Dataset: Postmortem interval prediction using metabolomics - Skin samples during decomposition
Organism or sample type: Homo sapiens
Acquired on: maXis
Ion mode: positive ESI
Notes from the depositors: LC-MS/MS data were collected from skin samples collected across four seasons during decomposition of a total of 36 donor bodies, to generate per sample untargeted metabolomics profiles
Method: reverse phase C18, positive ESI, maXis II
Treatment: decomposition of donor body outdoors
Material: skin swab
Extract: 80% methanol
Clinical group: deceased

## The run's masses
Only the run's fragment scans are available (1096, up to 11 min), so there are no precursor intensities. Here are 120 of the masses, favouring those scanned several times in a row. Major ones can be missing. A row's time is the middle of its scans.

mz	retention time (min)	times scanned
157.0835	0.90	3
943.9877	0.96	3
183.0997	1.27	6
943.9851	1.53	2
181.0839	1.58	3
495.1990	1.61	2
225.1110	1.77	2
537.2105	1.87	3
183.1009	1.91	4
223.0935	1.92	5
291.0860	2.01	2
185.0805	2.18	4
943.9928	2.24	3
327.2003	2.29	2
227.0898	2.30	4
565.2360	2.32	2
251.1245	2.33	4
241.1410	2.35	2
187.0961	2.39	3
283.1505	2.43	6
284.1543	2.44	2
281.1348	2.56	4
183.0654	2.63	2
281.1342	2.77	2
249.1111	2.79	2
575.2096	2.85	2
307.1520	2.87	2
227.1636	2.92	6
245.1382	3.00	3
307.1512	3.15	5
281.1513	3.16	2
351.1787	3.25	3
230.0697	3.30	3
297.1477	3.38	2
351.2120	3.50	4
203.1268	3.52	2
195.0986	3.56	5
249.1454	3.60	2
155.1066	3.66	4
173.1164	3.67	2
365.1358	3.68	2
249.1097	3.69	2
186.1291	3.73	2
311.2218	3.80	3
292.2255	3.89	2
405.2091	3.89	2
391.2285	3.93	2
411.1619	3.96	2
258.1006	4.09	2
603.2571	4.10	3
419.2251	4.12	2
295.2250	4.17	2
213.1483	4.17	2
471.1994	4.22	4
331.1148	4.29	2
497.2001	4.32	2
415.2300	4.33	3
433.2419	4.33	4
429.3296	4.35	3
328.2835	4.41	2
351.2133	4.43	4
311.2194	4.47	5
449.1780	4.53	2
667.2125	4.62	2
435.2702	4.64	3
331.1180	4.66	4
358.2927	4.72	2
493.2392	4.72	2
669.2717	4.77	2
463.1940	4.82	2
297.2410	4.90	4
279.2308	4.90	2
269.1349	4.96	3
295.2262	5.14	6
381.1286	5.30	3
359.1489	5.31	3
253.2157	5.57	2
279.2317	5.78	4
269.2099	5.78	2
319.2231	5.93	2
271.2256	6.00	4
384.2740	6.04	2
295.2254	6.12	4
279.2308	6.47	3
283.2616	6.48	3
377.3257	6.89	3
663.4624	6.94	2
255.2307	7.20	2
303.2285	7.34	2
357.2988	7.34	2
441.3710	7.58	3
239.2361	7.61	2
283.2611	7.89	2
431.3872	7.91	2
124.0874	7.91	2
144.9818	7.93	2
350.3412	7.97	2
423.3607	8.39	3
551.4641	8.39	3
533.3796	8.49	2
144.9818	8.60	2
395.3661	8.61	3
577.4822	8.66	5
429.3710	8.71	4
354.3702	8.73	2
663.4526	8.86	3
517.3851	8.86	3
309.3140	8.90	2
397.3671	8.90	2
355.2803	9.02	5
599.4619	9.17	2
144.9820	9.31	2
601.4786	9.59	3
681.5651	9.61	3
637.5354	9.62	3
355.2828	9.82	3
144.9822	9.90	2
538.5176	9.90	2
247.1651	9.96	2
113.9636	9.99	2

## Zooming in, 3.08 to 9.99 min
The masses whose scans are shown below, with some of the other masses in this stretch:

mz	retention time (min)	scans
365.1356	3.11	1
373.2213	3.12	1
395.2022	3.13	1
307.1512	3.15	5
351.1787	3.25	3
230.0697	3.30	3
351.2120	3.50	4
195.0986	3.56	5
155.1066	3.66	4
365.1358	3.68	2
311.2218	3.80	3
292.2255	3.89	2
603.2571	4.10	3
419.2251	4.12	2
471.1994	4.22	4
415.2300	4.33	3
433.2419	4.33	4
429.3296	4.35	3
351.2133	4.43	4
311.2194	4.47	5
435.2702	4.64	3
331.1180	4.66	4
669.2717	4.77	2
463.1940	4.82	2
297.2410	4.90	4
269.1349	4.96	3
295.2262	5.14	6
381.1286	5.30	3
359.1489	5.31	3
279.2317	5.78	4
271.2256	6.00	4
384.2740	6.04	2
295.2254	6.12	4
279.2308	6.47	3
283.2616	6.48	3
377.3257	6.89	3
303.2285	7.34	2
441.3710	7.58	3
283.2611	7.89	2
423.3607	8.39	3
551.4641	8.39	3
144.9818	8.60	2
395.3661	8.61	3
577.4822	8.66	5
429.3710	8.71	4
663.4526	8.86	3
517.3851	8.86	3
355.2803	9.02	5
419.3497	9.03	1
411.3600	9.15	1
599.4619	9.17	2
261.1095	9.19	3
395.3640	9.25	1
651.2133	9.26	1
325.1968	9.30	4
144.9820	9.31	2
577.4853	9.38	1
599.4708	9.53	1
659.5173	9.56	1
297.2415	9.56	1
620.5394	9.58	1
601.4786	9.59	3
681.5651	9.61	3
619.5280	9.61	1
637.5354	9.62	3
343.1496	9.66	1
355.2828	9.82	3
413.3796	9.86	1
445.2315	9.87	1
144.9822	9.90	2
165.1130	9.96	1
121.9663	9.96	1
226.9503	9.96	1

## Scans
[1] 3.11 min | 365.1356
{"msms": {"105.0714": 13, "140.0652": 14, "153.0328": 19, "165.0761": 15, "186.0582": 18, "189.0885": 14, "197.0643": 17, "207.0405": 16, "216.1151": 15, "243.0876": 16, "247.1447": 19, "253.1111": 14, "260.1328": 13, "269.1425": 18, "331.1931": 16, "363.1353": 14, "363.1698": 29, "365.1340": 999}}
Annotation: The ion is C20H22NaO5+. This ion alone may not settle the call.

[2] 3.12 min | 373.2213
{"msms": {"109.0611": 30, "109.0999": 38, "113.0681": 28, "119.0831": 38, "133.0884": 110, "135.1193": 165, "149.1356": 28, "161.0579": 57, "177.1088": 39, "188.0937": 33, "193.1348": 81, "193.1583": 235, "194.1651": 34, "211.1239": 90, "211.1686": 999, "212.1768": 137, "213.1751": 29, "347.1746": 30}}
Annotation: C19H33O7+; most likely C19H32O7 as [M+H]+. No structure assigned. A better scan would help confirm this.
Peak formulas, by exact mass: 193.1583: C13H21O+; 211.1686: C13H23O2+

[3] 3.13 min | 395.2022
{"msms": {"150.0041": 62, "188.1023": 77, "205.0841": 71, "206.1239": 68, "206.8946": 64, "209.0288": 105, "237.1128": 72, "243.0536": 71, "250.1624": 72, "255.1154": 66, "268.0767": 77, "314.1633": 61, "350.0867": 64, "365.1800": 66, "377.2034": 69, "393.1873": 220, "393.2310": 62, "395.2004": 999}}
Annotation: Elutes with scan 2, and together they fit one molecule, C19H32O7, as [M+H]+ there and [M+Na]+ here. The ion is then C19H32NaO7+.

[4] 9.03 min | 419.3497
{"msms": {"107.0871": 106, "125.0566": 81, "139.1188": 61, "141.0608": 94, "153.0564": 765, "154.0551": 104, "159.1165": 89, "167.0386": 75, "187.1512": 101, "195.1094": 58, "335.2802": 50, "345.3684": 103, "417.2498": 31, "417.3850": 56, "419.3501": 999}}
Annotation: C27H47O3+; most likely C27H46O3 as [M+H]+. No structure assigned. A better scan would help confirm this.
Peak formulas, by exact mass: 107.0871: C8H11+; 153.0564: C8H9O3+; 159.1165: C12H15+; 419.3501: C27H47O3+ precursor
Ranked candidates for C27H46O3 [M+H]+: CCCCCCCCCCCCCCCCCCCCC1=CC(=O)C=C(OC)C1=O (in silico), p=7%; COc1c(O)cc(O)cc1CCC(C)CCCC(C)CCCC(C)CCC=C(C)C, p=3%; not listed, p=90%

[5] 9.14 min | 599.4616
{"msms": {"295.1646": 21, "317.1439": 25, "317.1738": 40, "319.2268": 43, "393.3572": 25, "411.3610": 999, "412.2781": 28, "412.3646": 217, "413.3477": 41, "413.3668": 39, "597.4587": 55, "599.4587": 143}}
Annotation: C38H63O5+; most likely C38H62O5 as [M+H]+. No structure assigned. A better scan would help confirm this.
Peak formulas, by exact mass: 319.2268: C20H31O3+; 411.3610: C29H47O+
Ranked candidates for C38H62O5 [M+H]+: CCC(CCC(C)C1CCC2C3C(=O)C=C4CC(OC(=O)CCCCCCCC(=O)O)CCC4(C)C3CCC12C)C(C)C (in silico), p=13%; not listed, p=87%

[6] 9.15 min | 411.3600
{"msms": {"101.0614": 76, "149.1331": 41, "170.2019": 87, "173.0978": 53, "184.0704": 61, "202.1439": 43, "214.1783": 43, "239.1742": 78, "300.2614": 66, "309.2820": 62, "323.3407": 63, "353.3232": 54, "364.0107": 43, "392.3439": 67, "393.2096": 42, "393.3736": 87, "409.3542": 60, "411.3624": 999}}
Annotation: Ranked ion formulas (unconfirmed): C24H47N2O3+ 0.10. Fragments with one fitting formula: 149.1331 C11H17+, 101.0614 C5H9O2+.

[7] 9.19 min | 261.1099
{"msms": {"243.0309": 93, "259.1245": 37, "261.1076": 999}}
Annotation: Ion formula probably C13H18NaO4+. This ion alone may not settle the call.

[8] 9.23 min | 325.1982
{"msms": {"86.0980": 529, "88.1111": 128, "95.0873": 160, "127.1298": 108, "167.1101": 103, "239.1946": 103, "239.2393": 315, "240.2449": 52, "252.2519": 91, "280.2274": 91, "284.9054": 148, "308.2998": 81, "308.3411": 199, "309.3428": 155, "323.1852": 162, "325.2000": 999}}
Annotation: Fragments with one fitting formula: 95.0873 C7H11+, 88.1111 C5H14N+, 86.0980 C5H12N+. Commonly read as 86.0980 (leucine or isoleucine immonium), though other structures fit.

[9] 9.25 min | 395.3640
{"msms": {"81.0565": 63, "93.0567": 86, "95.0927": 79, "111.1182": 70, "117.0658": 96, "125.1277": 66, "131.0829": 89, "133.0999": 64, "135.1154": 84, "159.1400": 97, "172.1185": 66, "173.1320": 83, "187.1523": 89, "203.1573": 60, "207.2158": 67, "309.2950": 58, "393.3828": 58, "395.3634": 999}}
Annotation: Ion formula probably C29H47+. A better scan would help confirm this.

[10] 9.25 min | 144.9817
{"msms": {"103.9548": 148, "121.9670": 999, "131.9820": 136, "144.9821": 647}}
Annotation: The ion is C5H2N2NaS+. A better scan would help confirm this. Much of the strong signal is not assigned to this ion.

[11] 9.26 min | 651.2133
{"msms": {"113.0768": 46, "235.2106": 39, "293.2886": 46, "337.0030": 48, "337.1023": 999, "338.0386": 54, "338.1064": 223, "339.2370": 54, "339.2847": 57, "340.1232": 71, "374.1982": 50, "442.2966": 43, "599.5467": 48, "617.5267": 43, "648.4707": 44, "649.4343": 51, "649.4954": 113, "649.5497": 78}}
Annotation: The ion is C36H36NaO10+. A better scan would help confirm this.

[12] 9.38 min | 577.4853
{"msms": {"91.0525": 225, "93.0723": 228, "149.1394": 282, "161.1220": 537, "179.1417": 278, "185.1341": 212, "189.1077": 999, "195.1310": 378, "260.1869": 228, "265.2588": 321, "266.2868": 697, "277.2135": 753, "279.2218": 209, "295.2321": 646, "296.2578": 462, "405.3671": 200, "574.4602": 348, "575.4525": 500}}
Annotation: Ion formula probably C36H65O5+. A better scan would help confirm this. Much of the strong signal is not assigned to this ion.

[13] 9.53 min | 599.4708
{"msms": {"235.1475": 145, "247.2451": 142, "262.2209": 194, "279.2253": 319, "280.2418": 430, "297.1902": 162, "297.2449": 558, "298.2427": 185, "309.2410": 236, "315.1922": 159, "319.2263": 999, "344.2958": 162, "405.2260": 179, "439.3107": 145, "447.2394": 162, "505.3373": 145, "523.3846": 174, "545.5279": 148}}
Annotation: Ion formula probably C38H63O5+. A better scan would help confirm this.

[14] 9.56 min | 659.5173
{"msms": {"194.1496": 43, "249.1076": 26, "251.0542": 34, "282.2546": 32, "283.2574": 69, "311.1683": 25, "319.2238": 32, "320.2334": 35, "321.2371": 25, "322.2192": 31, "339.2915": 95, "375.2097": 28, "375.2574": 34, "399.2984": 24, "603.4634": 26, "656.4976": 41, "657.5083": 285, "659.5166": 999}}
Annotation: Ion formula probably C39H72NaO6+. A better scan would help confirm this.

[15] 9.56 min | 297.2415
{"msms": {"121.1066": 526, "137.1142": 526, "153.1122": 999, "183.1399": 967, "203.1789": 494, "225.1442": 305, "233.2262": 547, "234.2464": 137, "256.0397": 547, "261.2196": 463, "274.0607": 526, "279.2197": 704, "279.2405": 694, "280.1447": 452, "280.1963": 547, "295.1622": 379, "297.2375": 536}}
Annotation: Neutral losses: 2 H2O to 261.2196, CH2O2 + H2O to 233.2262.

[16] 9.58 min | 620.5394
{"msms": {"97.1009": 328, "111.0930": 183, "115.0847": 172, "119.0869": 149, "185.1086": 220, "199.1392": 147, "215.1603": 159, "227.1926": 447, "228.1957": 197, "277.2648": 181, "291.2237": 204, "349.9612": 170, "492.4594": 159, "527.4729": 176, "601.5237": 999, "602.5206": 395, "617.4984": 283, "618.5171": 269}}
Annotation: Fragments with one fitting formula: 111.0930 C6H11N2+, 97.1009 C7H13+.

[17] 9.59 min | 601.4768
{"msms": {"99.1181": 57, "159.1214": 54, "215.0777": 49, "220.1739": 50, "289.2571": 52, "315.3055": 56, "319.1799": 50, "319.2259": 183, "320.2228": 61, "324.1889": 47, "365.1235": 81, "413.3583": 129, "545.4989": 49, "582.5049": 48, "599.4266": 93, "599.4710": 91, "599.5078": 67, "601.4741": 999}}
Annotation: Ion formula probably C36H66NaO5+. This ion alone may not settle the call.

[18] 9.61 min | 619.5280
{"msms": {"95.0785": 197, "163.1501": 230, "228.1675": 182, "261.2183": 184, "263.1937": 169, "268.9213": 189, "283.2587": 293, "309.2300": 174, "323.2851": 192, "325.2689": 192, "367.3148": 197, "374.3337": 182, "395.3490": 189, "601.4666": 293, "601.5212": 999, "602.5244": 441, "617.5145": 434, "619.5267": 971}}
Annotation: Ion formula probably C39H71O5+. A better scan would help confirm this.

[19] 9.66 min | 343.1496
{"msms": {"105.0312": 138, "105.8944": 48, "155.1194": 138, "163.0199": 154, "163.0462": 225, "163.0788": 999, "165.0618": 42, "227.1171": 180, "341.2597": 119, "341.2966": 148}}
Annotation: Ion formula probably C20H23O5+. A better scan would help confirm this. Much of the strong signal is not assigned to this ion.

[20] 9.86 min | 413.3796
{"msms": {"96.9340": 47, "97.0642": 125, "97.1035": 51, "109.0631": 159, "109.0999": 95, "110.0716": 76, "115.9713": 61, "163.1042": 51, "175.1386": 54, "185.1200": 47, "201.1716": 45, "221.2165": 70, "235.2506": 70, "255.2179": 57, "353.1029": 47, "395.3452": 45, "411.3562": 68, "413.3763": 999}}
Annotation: Ion formula probably C29H49O+. A better scan would help confirm this.

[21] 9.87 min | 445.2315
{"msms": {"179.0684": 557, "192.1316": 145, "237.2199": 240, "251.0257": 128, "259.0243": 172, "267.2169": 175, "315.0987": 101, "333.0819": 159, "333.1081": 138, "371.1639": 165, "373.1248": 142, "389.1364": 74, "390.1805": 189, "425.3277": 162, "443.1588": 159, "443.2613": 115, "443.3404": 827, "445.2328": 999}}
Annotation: Ion formula probably C20H39NaO7P+. A better scan would help confirm this.

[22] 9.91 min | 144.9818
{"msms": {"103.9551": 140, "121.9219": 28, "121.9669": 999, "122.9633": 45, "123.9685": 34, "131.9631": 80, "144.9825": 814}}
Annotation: Reads as inorganic or metal-containing ion.

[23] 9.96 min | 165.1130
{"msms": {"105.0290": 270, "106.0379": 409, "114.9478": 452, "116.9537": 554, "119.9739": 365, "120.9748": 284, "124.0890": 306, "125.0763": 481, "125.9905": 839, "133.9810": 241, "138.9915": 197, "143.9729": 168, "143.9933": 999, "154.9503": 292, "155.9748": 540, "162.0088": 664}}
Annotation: Ion formula probably C8H13N4+. A better scan would help confirm this. Much of the strong signal is not assigned to this ion.

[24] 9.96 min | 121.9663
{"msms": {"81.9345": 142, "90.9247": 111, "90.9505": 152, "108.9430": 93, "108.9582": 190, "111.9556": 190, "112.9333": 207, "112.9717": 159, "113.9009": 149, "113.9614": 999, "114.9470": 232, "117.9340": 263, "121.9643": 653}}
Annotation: Reads as inorganic or metal-containing ion. A better scan would help confirm this.

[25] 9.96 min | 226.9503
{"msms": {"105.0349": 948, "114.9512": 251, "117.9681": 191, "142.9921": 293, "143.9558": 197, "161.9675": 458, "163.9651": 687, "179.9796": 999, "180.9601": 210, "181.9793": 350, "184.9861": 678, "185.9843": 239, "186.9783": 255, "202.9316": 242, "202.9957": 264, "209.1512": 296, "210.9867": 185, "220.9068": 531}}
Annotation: Reads as salt cluster ion. A better scan would help confirm this.

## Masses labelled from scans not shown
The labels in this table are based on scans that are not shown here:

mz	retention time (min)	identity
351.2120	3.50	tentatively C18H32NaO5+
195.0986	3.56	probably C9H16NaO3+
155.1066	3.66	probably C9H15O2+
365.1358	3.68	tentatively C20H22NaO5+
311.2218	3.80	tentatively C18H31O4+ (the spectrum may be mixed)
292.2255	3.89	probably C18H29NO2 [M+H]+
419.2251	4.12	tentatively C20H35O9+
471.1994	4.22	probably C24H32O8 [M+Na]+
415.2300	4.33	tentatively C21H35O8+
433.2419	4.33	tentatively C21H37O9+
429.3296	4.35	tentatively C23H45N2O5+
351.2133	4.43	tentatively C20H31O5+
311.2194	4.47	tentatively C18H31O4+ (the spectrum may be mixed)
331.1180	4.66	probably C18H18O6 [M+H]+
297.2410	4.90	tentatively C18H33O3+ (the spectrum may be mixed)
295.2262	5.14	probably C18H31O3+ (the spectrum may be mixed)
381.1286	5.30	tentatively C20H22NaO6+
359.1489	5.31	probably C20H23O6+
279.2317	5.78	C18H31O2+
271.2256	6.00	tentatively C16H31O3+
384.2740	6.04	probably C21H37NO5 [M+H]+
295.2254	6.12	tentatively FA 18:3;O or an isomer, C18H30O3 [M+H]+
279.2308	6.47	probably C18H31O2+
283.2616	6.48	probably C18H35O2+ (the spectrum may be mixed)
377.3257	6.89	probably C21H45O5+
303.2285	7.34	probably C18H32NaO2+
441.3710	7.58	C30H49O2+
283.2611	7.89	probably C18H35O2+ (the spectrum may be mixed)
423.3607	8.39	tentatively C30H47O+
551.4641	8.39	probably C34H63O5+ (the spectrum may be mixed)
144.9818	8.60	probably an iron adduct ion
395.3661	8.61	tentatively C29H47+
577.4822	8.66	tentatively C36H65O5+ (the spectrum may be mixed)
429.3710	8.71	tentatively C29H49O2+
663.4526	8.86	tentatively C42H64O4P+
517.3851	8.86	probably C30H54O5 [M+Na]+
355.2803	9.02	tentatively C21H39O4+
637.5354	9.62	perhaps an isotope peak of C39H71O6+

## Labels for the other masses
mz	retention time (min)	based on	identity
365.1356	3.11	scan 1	probably C20H22NaO5+
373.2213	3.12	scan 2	probably C19H32O7 [M+H]+
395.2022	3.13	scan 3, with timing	probably [M+Na]+ of the molecule that gives 373.2213 (C19H32O7)
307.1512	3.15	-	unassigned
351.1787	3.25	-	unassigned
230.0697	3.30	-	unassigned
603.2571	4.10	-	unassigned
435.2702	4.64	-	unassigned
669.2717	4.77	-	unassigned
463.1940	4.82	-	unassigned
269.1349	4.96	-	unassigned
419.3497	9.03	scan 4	probably C27H46O3 [M+H]+
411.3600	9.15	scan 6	unassigned
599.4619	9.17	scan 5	probably C38H62O5 [M+H]+
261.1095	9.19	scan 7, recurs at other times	tentatively C13H18NaO4+ (perhaps background, or a peak's tail)
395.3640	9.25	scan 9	tentatively C29H47+
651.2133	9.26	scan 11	probably C36H36NaO10+
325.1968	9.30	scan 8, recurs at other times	unassigned (perhaps background, or a peak's tail)
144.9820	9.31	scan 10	probably C5H2N2NaS+ (the spectrum may be mixed)
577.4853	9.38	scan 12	tentatively C36H65O5+ (the spectrum may be mixed)
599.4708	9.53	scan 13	tentatively C38H63O5+
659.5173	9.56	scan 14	tentatively C39H72NaO6+
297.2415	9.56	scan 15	unassigned
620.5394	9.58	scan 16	unassigned
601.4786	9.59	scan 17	tentatively C36H66NaO5+
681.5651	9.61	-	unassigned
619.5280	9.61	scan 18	tentatively C39H71O5+
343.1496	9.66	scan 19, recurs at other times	tentatively C20H23O5+ (the spectrum may be mixed) (perhaps background, or a peak's tail)
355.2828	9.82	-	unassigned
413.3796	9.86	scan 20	tentatively C29H49O+
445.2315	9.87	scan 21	tentatively C20H39NaO7P+
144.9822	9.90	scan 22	probably an inorganic or metal-containing ion
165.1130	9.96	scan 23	tentatively C8H13N4+ (the spectrum may be mixed)
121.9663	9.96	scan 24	probably an inorganic or metal-containing ion
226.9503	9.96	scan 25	probably a salt cluster ion

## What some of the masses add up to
- At 3.12 min, 2 masses probably come from one molecule, C19H32O7: 373.2213 [M+H]+ and 395.2022 [M+Na]+.